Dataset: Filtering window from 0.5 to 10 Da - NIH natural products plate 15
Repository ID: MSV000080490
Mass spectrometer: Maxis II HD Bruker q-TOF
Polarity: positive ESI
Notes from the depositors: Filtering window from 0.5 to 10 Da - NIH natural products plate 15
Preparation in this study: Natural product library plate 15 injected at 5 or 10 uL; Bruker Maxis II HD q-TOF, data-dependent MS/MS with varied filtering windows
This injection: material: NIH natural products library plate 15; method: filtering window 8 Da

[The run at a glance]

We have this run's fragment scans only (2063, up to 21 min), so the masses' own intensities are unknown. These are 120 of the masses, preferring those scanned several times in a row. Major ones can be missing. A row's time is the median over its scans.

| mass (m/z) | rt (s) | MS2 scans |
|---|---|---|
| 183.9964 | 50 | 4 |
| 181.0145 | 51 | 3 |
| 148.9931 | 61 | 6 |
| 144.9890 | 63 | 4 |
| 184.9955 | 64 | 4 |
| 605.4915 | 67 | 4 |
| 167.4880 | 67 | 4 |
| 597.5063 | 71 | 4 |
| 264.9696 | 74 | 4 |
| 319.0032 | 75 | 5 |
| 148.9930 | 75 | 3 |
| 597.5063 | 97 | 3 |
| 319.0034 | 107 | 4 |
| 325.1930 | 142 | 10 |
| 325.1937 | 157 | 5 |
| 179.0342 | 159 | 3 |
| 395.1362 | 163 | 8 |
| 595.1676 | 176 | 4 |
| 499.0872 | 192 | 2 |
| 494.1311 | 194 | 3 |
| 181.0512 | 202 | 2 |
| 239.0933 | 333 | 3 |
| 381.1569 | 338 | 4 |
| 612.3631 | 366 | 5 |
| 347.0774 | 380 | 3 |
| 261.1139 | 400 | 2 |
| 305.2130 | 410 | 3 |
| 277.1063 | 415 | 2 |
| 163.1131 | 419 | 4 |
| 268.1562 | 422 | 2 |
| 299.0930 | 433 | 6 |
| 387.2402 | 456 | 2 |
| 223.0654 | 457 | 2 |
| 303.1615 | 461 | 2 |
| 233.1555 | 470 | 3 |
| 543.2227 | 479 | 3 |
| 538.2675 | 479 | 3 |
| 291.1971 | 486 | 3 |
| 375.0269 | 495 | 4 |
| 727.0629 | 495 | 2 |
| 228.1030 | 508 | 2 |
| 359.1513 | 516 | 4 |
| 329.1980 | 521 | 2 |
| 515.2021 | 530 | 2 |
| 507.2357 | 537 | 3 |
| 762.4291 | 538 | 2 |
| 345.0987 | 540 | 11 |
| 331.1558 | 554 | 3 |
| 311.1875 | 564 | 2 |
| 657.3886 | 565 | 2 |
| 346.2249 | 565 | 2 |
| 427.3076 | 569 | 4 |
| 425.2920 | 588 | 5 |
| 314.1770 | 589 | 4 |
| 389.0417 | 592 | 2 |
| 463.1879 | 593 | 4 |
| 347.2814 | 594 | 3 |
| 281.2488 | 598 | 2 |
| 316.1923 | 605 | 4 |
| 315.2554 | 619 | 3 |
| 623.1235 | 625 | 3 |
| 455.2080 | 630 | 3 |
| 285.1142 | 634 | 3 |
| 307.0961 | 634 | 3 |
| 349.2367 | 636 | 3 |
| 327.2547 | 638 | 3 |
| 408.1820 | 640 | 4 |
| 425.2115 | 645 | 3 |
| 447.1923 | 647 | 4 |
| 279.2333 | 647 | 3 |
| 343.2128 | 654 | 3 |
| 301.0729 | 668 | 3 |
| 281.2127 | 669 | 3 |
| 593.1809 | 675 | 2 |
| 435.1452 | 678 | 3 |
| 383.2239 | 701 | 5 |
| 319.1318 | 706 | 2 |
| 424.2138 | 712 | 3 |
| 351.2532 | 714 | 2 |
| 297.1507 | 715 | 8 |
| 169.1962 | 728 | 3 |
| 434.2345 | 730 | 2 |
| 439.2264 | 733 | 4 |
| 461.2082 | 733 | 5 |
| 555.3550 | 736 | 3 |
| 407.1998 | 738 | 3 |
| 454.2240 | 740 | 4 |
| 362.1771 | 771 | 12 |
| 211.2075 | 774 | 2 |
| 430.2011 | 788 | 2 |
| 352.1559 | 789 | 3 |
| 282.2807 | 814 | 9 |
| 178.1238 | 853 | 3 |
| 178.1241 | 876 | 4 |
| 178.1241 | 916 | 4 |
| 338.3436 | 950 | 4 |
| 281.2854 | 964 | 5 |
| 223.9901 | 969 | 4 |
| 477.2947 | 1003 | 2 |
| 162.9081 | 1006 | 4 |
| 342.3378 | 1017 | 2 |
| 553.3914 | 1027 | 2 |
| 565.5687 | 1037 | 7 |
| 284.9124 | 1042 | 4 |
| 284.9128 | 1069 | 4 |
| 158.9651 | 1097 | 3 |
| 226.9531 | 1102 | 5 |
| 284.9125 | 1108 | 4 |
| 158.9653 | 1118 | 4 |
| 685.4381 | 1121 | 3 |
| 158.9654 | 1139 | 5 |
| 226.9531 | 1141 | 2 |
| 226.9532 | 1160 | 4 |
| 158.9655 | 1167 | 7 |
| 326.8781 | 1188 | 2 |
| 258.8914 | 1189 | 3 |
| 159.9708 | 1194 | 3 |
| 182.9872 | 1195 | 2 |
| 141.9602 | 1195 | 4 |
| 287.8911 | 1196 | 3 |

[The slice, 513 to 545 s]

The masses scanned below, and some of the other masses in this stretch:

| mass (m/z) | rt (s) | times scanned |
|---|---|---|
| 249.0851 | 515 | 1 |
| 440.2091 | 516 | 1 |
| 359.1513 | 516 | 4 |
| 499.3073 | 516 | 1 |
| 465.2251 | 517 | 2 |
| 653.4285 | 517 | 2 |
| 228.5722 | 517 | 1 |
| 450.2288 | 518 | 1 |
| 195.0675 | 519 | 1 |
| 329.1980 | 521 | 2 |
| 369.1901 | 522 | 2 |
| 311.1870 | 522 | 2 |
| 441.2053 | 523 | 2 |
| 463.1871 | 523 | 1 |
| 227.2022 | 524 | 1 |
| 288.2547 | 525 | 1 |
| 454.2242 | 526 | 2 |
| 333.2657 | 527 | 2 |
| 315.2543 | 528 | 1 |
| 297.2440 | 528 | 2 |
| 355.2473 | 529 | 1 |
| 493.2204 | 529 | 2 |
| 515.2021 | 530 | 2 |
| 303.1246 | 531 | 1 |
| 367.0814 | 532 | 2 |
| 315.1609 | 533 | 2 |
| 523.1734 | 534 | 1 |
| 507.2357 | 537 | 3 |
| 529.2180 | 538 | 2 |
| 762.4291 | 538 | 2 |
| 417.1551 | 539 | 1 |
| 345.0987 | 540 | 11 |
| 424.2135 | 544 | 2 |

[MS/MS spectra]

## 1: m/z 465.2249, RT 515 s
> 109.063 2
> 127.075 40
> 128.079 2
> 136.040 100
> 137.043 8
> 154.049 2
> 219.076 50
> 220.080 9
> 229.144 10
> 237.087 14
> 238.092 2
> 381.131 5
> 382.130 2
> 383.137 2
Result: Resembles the [M+H]+ spectrum of 2-ethyl-4-[(z)-2-[(3-formamido-2-hydroxybenzoyl)amino]but-2-enoyl]oxy-3-(2-methylbutanoyloxy)pentanoic acid (CC=C(NC(=O)c1cccc(NC=O)c1O)C(=O)OC(C)C(OC(=O)C(C)CC)C(CC)C(=O)O, m/z 493.2181); the precursor differs by -CO. Ion C23H33N2O8+, neutral C23H32N2O8. The link is tentative.
Fragment ions:
- 127.075 = C7H11O2+
- 136.040 = C7H6NO2+
- 154.049 = C7H8NO3+
- 219.076 = C11H11N2O3+
- 229.144 = C12H21O4+
- 237.087 = C11H13N2O4+

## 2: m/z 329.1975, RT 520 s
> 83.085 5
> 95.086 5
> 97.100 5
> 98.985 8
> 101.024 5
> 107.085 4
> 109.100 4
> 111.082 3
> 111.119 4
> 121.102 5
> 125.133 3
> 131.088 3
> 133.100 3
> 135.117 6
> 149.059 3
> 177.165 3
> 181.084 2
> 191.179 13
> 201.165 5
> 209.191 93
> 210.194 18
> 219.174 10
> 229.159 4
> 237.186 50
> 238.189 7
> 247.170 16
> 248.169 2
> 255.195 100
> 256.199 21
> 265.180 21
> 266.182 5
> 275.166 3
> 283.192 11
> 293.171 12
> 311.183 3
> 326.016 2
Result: C17H28O6, [M+H]+: 2-[(1S)-1-carboxyundecyl]-5-oxotetrahydrofuran-2-carboxylic acid or an isomer (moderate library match). CCCCCCCCCCC(C(=O)O)C1(C(=O)O)CCC(=O)O1 Chain isomers are possible. Belongs to Organic acids and derivatives > Carboxylic acids and derivatives.
Fragment ions:
- 83.085 = C6H11+
- 95.086 = C7H11+
- 101.024 = C4H5O3+
- 107.085 = C8H11+
- 121.102 = C9H13+
- 135.117 = C10H15+
- 191.179 = C14H23+
- 201.165 = C15H21+
- 209.191 = C14H25O+
- 219.174 = C15H23O+
- 237.186 = C15H25O2+
- 247.170 = C16H23O2+
- 255.195 = C15H27O3+
- 265.180 = C16H25O3+
- 275.166 = C17H23O3+
- 283.192 = C16H27O4+

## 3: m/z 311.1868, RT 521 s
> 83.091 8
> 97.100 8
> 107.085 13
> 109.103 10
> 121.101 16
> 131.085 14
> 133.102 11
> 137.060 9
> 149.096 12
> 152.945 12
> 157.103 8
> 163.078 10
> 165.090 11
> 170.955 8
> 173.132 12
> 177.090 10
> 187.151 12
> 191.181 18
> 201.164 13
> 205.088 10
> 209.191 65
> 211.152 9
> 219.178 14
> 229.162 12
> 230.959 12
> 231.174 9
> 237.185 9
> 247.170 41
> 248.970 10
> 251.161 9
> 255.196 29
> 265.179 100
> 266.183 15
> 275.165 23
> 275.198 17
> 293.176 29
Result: Comes out with scan 2, and the two masses fit one molecule, C17H28O6, as [M+H]+ there and [M+H-H2O]+ here. The ion is then C17H27O5+.
Fragment ions:
- 107.085 = C8H11+
- 121.101 = C9H13+
- 131.085 = C10H11+
- 133.102 = C10H13+
- 137.060 = C8H9O2+
- 149.096 = C10H13O+
- 173.132 = C13H17+
- 177.090 = C11H13O2+
- 191.181 = C14H23+
- 201.164 = C15H21+
- 209.191 = C14H25O+
- 231.174 = C16H23O+
- 237.185 = C15H25O2+
- 247.170 = C16H23O2+
- 255.196 = C15H27O3+
- 265.179 = C16H25O3+
- 275.165 = C17H23O3+
- 293.176 = C17H25O4+

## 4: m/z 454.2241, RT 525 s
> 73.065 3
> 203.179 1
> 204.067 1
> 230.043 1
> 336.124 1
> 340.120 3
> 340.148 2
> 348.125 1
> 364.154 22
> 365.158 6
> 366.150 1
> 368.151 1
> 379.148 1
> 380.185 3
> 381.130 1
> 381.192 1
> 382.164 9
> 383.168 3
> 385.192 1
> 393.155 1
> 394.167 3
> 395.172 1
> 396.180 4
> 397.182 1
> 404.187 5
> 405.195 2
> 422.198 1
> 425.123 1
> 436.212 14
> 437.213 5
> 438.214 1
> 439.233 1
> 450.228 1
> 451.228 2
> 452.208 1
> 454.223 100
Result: Best ion formula, uncertain: C26H32NO6+. (p = 0.88).
Fragment ions:
- 73.065 = C4H9O+
- 204.067 = C11H10NO3+
- 336.124 = C20H18NO4+
- 340.120 = C19H18NO5+
- 364.154 = C22H22NO4+
- 366.150 = C25H20NO2+
- 380.185 = C23H26NO4+
- 382.164 = C22H24NO5+
- 394.167 = C23H24NO5+
- 396.180 = C23H26NO5+
- 404.187 = C25H26NO4+
- 422.198 = C25H28NO5+
- 436.212 = C26H30NO5+
- 454.223 = precursor

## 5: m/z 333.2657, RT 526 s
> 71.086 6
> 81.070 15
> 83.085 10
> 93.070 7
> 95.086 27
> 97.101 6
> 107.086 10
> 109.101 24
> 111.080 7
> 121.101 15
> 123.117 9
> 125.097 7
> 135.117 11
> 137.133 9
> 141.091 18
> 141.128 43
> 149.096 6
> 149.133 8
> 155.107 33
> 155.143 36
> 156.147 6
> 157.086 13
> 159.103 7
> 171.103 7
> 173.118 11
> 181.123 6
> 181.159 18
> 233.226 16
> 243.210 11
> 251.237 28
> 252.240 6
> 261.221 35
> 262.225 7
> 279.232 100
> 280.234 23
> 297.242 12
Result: Ion formula C18H37O5+; adduct and structure open. This ion alone may not settle the call. (p = 0.94).
Fragment ions:
- 71.086 = C5H11+
- 81.070 = C6H9+
- 83.085 = C6H11+
- 93.070 = C7H9+
- 95.086 = C7H11+
- 97.101 = C7H13+
- 107.086 = C8H11+
- 109.101 = C8H13+
- 111.080 = C7H11O+
- 121.101 = C9H13+
- 123.117 = C9H15+
- 125.097 = C8H13O+
- 135.117 = C10H15+
- 137.133 = C10H17+
- 141.091 = C8H13O2+
- 141.128 = C9H17O+
- 149.096 = C10H13O+
- 149.133 = C11H17+
- 155.107 = C9H15O2+
- 155.143 = C10H19O+
- 157.086 = C8H13O3+
- 159.103 = C8H15O3+
- 171.103 = C9H15O3+
- 173.118 = C9H17O3+
- 181.123 = C11H17O2+
- 181.159 = C12H21O+
- 233.226 = C17H29+
- 243.210 = C18H27+
- 251.237 = C17H31O+
- 261.221 = C18H29O+
- 279.232 = C18H31O2+
- 297.242 = C18H33O3+

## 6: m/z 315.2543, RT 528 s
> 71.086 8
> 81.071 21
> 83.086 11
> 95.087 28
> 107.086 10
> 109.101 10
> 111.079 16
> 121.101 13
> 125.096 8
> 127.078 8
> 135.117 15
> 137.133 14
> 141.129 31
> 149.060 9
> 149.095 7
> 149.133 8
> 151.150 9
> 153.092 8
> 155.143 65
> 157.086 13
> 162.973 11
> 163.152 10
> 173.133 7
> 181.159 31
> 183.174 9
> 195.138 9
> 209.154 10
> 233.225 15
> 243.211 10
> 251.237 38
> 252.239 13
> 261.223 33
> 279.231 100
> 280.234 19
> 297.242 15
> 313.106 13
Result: Likely formula C18H34O4 ([M+H]+, ion C18H35O4+). (p = 0.96).
Fragment ions:
- 71.086 = C5H11+
- 81.071 = C6H9+
- 83.086 = C6H11+
- 95.087 = C7H11+
- 107.086 = C8H11+
- 109.101 = C8H13+
- 121.101 = C9H13+
- 125.096 = C8H13O+
- 135.117 = C10H15+
- 137.133 = C10H17+
- 149.133 = C11H17+
- 153.092 = C9H13O2+
- 155.143 = C10H19O+
- 157.086 = C8H13O3+
- 173.133 = C13H17+
- 181.159 = C12H21O+
- 183.174 = C12H23O+
- 233.225 = C17H29+
- 243.211 = C18H27+
- 251.237 = C17H31O+
- 261.223 = C18H29O+
- 279.231 = C18H31O2+
- 297.242 = C18H33O3+
Possible structures for C18H34O4 [M+H]+ (probability):
- 0.10 8-hydroxy-8-(3-octyloxiran-2-yl)octanoic acid, CCCCCCCCC1OC1C(O)CCCCCCC(=O)O
- 0.06 7-[3-(1-hydroxynonyl)oxiran-2-yl]heptanoic acid, CCCCCCCCC(O)C1OC1CCCCCCC(=O)O
- 0.06 5-[5-(1-hydroxynonyl)oxolan-2-yl]pentanoic acid, CCCCCCCCC(O)C1CCC(CCCCC(=O)O)O1
- 0.05 11-hydroxy-11-(3-pentyloxiran-2-yl)undecanoic acid, CCCCCC1OC1C(O)CCCCCCCCCC(=O)O
- 0.73 none of these

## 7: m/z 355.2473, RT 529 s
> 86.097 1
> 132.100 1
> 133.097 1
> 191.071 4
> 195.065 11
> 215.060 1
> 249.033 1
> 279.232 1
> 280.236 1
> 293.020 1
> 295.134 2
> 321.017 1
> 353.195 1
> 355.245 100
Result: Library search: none. Formula: undetermined. By mass alone: 133.097 C5H13N2O2+, 86.097 C5H12N+.

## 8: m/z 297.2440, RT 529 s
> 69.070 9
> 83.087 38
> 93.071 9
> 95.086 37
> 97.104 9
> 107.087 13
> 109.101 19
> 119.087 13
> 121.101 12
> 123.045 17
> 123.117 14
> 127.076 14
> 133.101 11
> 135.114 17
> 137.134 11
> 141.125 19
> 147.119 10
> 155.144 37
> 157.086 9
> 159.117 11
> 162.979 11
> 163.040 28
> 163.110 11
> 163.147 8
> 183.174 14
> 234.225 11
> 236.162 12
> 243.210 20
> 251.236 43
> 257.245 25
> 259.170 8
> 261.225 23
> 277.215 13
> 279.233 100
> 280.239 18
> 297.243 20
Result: Elutes with scan 6, and the two masses fit one molecule, C18H34O4, as [M+H]+ there and [M+H-H2O]+ here. The ion is then C18H33O3+.
Fragment ions:
- 69.070 = C5H9+
- 93.071 = C7H9+
- 95.086 = C7H11+
- 109.101 = C8H13+
- 121.101 = C9H13+
- 123.045 = C7H7O2+
- 123.117 = C9H15+
- 127.076 = C7H11O2+
- 133.101 = C10H13+
- 137.134 = C10H17+
- 155.144 = C10H19O+
- 157.086 = C8H13O3+
- 159.117 = C12H15+
- 183.174 = C12H23O+
- 243.210 = C18H27+
- 251.236 = C17H31O+
- 279.233 = C18H31O2+
- 297.243 = precursor

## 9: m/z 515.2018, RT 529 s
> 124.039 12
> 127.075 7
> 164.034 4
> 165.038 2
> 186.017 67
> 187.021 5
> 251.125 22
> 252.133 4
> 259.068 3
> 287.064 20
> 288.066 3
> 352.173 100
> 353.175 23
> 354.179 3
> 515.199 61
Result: C24H32N2O9, [M+Na]+: 2-ethyl-4-[(Z)-2-[(3-formamido-2-hydroxybenzoyl)amino]but-2-enoyl]oxy-3-(2-methylbutanoyloxy)pentanoic acid or an isomer (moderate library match). CCC(=NC(=O)c1cccc(NC=O)c1O)C(=O)OC(C)C(OC(=O)C(C)CC)C(CC)C(=O)O.
Fragment ions:
- 124.039 = C6H6NO2+
- 127.075 = C7H11O2+
- 186.017 = C8H5NNaO3+
- 287.064 = C12H12N2NaO5+
- 352.173 = C16H27NNaO6+
- 515.199 = precursor

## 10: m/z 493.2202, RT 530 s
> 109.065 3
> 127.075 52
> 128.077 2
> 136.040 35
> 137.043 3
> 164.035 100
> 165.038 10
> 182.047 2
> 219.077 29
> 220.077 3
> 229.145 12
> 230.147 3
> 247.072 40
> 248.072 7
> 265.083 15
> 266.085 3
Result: Appears at about the same time as scan 9, and together they fit one molecule, C24H32N2O9, as [M+Na]+ there and [M+H]+ here. So this ion is probably C24H33N2O9+.
Fragment ions:
- 127.075 = C7H11O2+
- 136.040 = C7H6NO2+
- 164.035 = C8H6NO3+
- 219.077 = C11H11N2O3+
- 229.145 = C12H21O4+
- 247.072 = C12H11N2O4+
- 248.072 = C16H10NO2+
- 265.083 = C12H13N2O5+
Possible structures for C24H32N2O9 [M+H]+ (probability):
- 0.21 CC=C(NC(=O)c1cccc(NC=O)c1O)C(=O)OC(C)C(OC(=O)C(C)CC)C(CC)C(=O)O
- 0.04 Antimycin A5b, CCC1C(=O)OC(C)C(NC(=O)c2cccc(NC=O)c2O)C(=O)OC(C)C1OC(=O)CC(C)C
- 0.75 none of these

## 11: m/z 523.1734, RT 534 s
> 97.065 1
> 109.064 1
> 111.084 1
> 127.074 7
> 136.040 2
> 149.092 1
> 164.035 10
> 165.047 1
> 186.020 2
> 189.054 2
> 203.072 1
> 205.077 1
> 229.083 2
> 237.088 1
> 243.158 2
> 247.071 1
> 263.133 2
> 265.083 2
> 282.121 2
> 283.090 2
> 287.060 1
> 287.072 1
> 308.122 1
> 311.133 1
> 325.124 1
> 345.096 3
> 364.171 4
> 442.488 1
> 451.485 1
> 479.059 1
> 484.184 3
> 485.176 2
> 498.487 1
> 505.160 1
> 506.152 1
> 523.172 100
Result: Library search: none. Ranked ion formulas (unconfirmed): C22H32N2NaO9S+, score 0.09. Precursor loses H2O to 505.160. By mass alone: 149.092 C5H13N2O3+.

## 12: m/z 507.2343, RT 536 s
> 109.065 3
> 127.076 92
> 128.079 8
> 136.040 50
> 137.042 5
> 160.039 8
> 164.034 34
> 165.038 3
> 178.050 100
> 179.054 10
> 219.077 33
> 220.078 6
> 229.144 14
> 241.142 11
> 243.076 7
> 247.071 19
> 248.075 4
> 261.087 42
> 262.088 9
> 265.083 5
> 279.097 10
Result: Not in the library, but it fragments like 2-ethyl-4-[(Z)-2-[(3-formamido-2-hydroxybenzoyl)amino]but-2-enoyl]oxy-3-(2-methylbutanoyloxy)pentanoic acid (CCC(=NC(=O)c1cccc(NC=O)c1O)C(=O)OC(C)C(OC(=O)C(C)CC)C(CC)C(=O)O) offset by +14.0157 = +CH2. Likely C25H34N2O9, observed as [M+H]+. Probably one more CH2 (methylated form or homolog); the site is not known. The scaffold is a hypothesis.
Fragment ions:
- 109.065 = C7H9O+
- 127.076 = C7H11O2+
- 136.040 = C7H6NO2+
- 160.039 = C9H6NO2+
- 164.034 = C8H6NO3+
- 178.050 = C9H8NO3+
- 219.077 = C11H11N2O3+
- 229.144 = C12H21O4+
- 247.071 = C12H11N2O4+
- 261.087 = C13H13N2O4+
- 265.083 = C12H13N2O5+
- 279.097 = C13H15N2O5+

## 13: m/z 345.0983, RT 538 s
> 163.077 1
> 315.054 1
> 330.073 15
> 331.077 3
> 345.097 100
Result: [M+H]+ of C18H16O7; a weak lead is Eupatilin, COc1ccc(-c2cc(=O)c3c(O)c(OC)c(O)cc3o2)cc1OC or something close to it. (p = 0.57).
Fragment ions:
- 330.073 = C17H14O7+•
- 345.097 = precursor

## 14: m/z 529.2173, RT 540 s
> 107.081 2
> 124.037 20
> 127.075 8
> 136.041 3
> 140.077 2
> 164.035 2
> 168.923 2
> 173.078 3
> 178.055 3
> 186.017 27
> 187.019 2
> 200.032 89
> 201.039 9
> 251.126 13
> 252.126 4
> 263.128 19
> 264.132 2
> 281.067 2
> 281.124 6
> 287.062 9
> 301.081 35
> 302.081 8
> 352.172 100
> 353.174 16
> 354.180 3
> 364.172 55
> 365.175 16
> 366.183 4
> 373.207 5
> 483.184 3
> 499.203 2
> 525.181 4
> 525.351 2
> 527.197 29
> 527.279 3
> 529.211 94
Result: Appears at about the same time as scan 12, and together they fit one molecule, C25H34N2O9, as [M+H]+ there and [M+Na]+ here. Going by this scan only: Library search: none. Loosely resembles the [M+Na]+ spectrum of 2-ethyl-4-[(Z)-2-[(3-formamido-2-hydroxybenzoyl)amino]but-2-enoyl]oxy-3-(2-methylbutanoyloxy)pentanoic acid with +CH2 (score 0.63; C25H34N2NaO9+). Ranked ion formulas (unconfirmed): C25H34N2NaO9+, score 0.10.

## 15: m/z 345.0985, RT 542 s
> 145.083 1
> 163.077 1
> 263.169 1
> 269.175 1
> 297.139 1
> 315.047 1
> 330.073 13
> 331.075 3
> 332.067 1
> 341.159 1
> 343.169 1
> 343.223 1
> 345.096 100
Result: Likely formula C18H16O7 ([M+H]+, ion C18H17O7+). (p = 0.73). Likely class: Flavonoids. A better scan would help confirm this.
Fragment ions:
- 330.073 = C17H14O7+•
- 345.096 = precursor
Possible structures for C18H16O7 [M+H]+ (probability):
- 0.06 Ayanin, COc1cc(O)c2c(=O)c(OC)c(-c3ccc(OC)c(O)c3)oc2c1
- 0.04 Eupatorin, COc1ccc(-c2cc(=O)c3c(O)c(OC)c(OC)cc3o2)cc1O
- 0.04 Cirsilineol, COc1cc(-c2cc(=O)c3c(O)c(OC)c(OC)cc3o2)ccc1O
- 0.86 none of these

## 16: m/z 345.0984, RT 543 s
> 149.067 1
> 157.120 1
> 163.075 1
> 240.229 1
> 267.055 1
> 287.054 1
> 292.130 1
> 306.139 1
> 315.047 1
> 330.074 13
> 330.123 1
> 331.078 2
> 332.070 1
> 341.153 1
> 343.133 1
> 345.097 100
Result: Likely formula C18H16O7 ([M+H]+, ion C18H17O7+). (p = 0.76). Likely class: Flavonoids. A better scan would help confirm this.
Fragment ions:
- 163.075 = C10H11O2+
- 287.054 = C15H11O6+
- 330.074 = C17H14O7+•
- 345.097 = precursor
Possible structures for C18H16O7 [M+H]+ (probability):
- 0.11 Cirsilineol, COc1cc(-c2cc(=O)c3c(O)c(OC)c(OC)cc3o2)ccc1O
- 0.06 Eupatorin, COc1ccc(-c2cc(=O)c3c(O)c(OC)c(OC)cc3o2)cc1O
- 0.06 Pachypodol, COc1cc(O)c2c(=O)c(OC)c(-c3ccc(O)c(OC)c3)oc2c1
- 0.05 Ayanin, COc1cc(O)c2c(=O)c(OC)c(-c3ccc(OC)c(O)c3)oc2c1
- 0.03 santin, COc1ccc(-c2oc3cc(O)c(OC)c(O)c3c(=O)c2OC)cc1
- 0.69 none of these

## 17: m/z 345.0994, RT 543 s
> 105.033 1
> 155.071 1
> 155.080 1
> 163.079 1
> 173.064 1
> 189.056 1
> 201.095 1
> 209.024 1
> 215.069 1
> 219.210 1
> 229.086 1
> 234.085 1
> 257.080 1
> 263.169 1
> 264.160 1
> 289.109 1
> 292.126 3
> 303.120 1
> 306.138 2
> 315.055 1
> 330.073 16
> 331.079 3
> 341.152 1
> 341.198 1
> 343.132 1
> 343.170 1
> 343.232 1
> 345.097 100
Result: Likely formula C18H16O7 ([M+H]+, ion C18H17O7+). (p = 0.76). Likely class: Flavonoids. A better scan would help confirm this.
Fragment ions:
- 105.033 = C7H5O+
- 189.056 = C11H9O3+
- 229.086 = C14H13O3+
- 289.109 = C16H17O5+
- 330.073 = C17H14O7+•
- 345.097 = precursor
Possible structures for C18H16O7 [M+H]+ (probability):
- 0.09 Cirsilineol, COc1cc(-c2cc(=O)c3c(O)c(OC)c(OC)cc3o2)ccc1O
- 0.06 Eupatorin, COc1ccc(-c2cc(=O)c3c(O)c(OC)c(OC)cc3o2)cc1O
- 0.04 Ayanin, COc1cc(O)c2c(=O)c(OC)c(-c3ccc(OC)c(O)c3)oc2c1
- 0.03 COc1cc(O)c2c(=O)c(OC)c(-c3ccc(O)cc3OC)oc2c1
- 0.03 Pachypodol, COc1cc(O)c2c(=O)c(OC)c(-c3ccc(O)c(OC)c3)oc2c1
- 0.75 none of these

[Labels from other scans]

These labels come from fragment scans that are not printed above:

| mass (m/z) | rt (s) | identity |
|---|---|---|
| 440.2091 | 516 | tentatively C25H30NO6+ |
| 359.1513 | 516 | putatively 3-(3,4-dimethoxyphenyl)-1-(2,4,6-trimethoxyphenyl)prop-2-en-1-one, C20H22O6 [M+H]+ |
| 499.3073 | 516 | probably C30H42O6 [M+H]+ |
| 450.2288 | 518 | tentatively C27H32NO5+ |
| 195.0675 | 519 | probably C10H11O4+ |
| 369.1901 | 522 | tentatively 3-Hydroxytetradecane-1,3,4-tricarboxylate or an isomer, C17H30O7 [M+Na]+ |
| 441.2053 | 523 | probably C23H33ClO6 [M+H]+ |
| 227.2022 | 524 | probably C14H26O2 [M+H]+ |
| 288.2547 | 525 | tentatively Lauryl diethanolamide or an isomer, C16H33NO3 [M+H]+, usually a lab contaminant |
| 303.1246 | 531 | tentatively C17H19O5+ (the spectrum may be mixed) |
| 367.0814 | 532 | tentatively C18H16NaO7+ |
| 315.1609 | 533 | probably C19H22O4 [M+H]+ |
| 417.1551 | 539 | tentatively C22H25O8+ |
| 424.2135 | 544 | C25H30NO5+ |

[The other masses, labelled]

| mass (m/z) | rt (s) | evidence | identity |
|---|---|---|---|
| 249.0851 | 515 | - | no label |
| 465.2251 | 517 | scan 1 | probably C23H32N2O8 [M+H]+ |
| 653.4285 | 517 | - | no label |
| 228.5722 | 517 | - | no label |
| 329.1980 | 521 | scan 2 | tentatively 2-[(1S)-1-carboxyundecyl]-5-oxotetrahydrofuran-2-carboxylic acid or an isomer, C17H28O6 [M+H]+ |
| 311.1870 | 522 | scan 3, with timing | probably [M+H-H2O]+ of the molecule that gives 329.1980 (C17H28O6) |
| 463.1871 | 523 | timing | probably [M+Na]+ of the molecule that gives 441.2053 (C23H33ClO6) |
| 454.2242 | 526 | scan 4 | tentatively C26H32NO6+ |
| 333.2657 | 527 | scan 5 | probably C18H37O5+ |
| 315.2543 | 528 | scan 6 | probably C18H34O4 [M+H]+ |
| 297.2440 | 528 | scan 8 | C18H33O3+ |
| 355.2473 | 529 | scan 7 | no label |
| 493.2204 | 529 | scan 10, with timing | probably [M+H]+ of the molecule that gives 515.2021 (C24H32N2O9) |
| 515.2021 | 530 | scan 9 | tentatively 2-ethyl-4-[(Z)-2-[(3-formamido-2-hydroxybenzoyl)amino]but-2-enoyl]oxy-3-(2-methylbutanoyloxy)pentanoic acid or an isomer, C24H32N2O9 [M+Na]+ |
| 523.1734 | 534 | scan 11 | no label |
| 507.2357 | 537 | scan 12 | probably C25H34N2O9 [M+H]+ |
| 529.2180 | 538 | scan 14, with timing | probably [M+Na]+ of the molecule that gives 507.2357 (C25H34N2O9) |
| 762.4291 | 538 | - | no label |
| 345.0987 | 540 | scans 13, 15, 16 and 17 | tentatively Eupatilin or an isomer, C18H16O7 [M+H]+ |

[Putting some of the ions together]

- At 521 s, 2 masses probably come from one molecule, tentatively 2-[(1S)-1-carboxyundecyl]-5-oxotetrahydrofuran-2-carboxylic acid or an isomer (C17H28O6): 329.1980 [M+H]+ and 311.1870 [M+H-H2O]+.
- At 523 s, 2 masses probably come from one molecule, C23H33ClO6: 441.2053 [M+H]+ and 463.1871 [M+Na]+.
- At 530 s, 2 masses probably come from one molecule, tentatively 2-ethyl-4-[(Z)-2-[(3-formamido-2-hydroxybenzoyl)amino]but-2-enoyl]oxy-3-(2-methylbutanoyloxy)pentanoic acid or an isomer (C24H32N2O9): 515.2021 [M+Na]+ and 493.2204 [M+H]+.
- At 537 s, 2 masses probably come from one molecule, C25H34N2O9: 507.2357 [M+H]+ and 529.2180 [M+Na]+.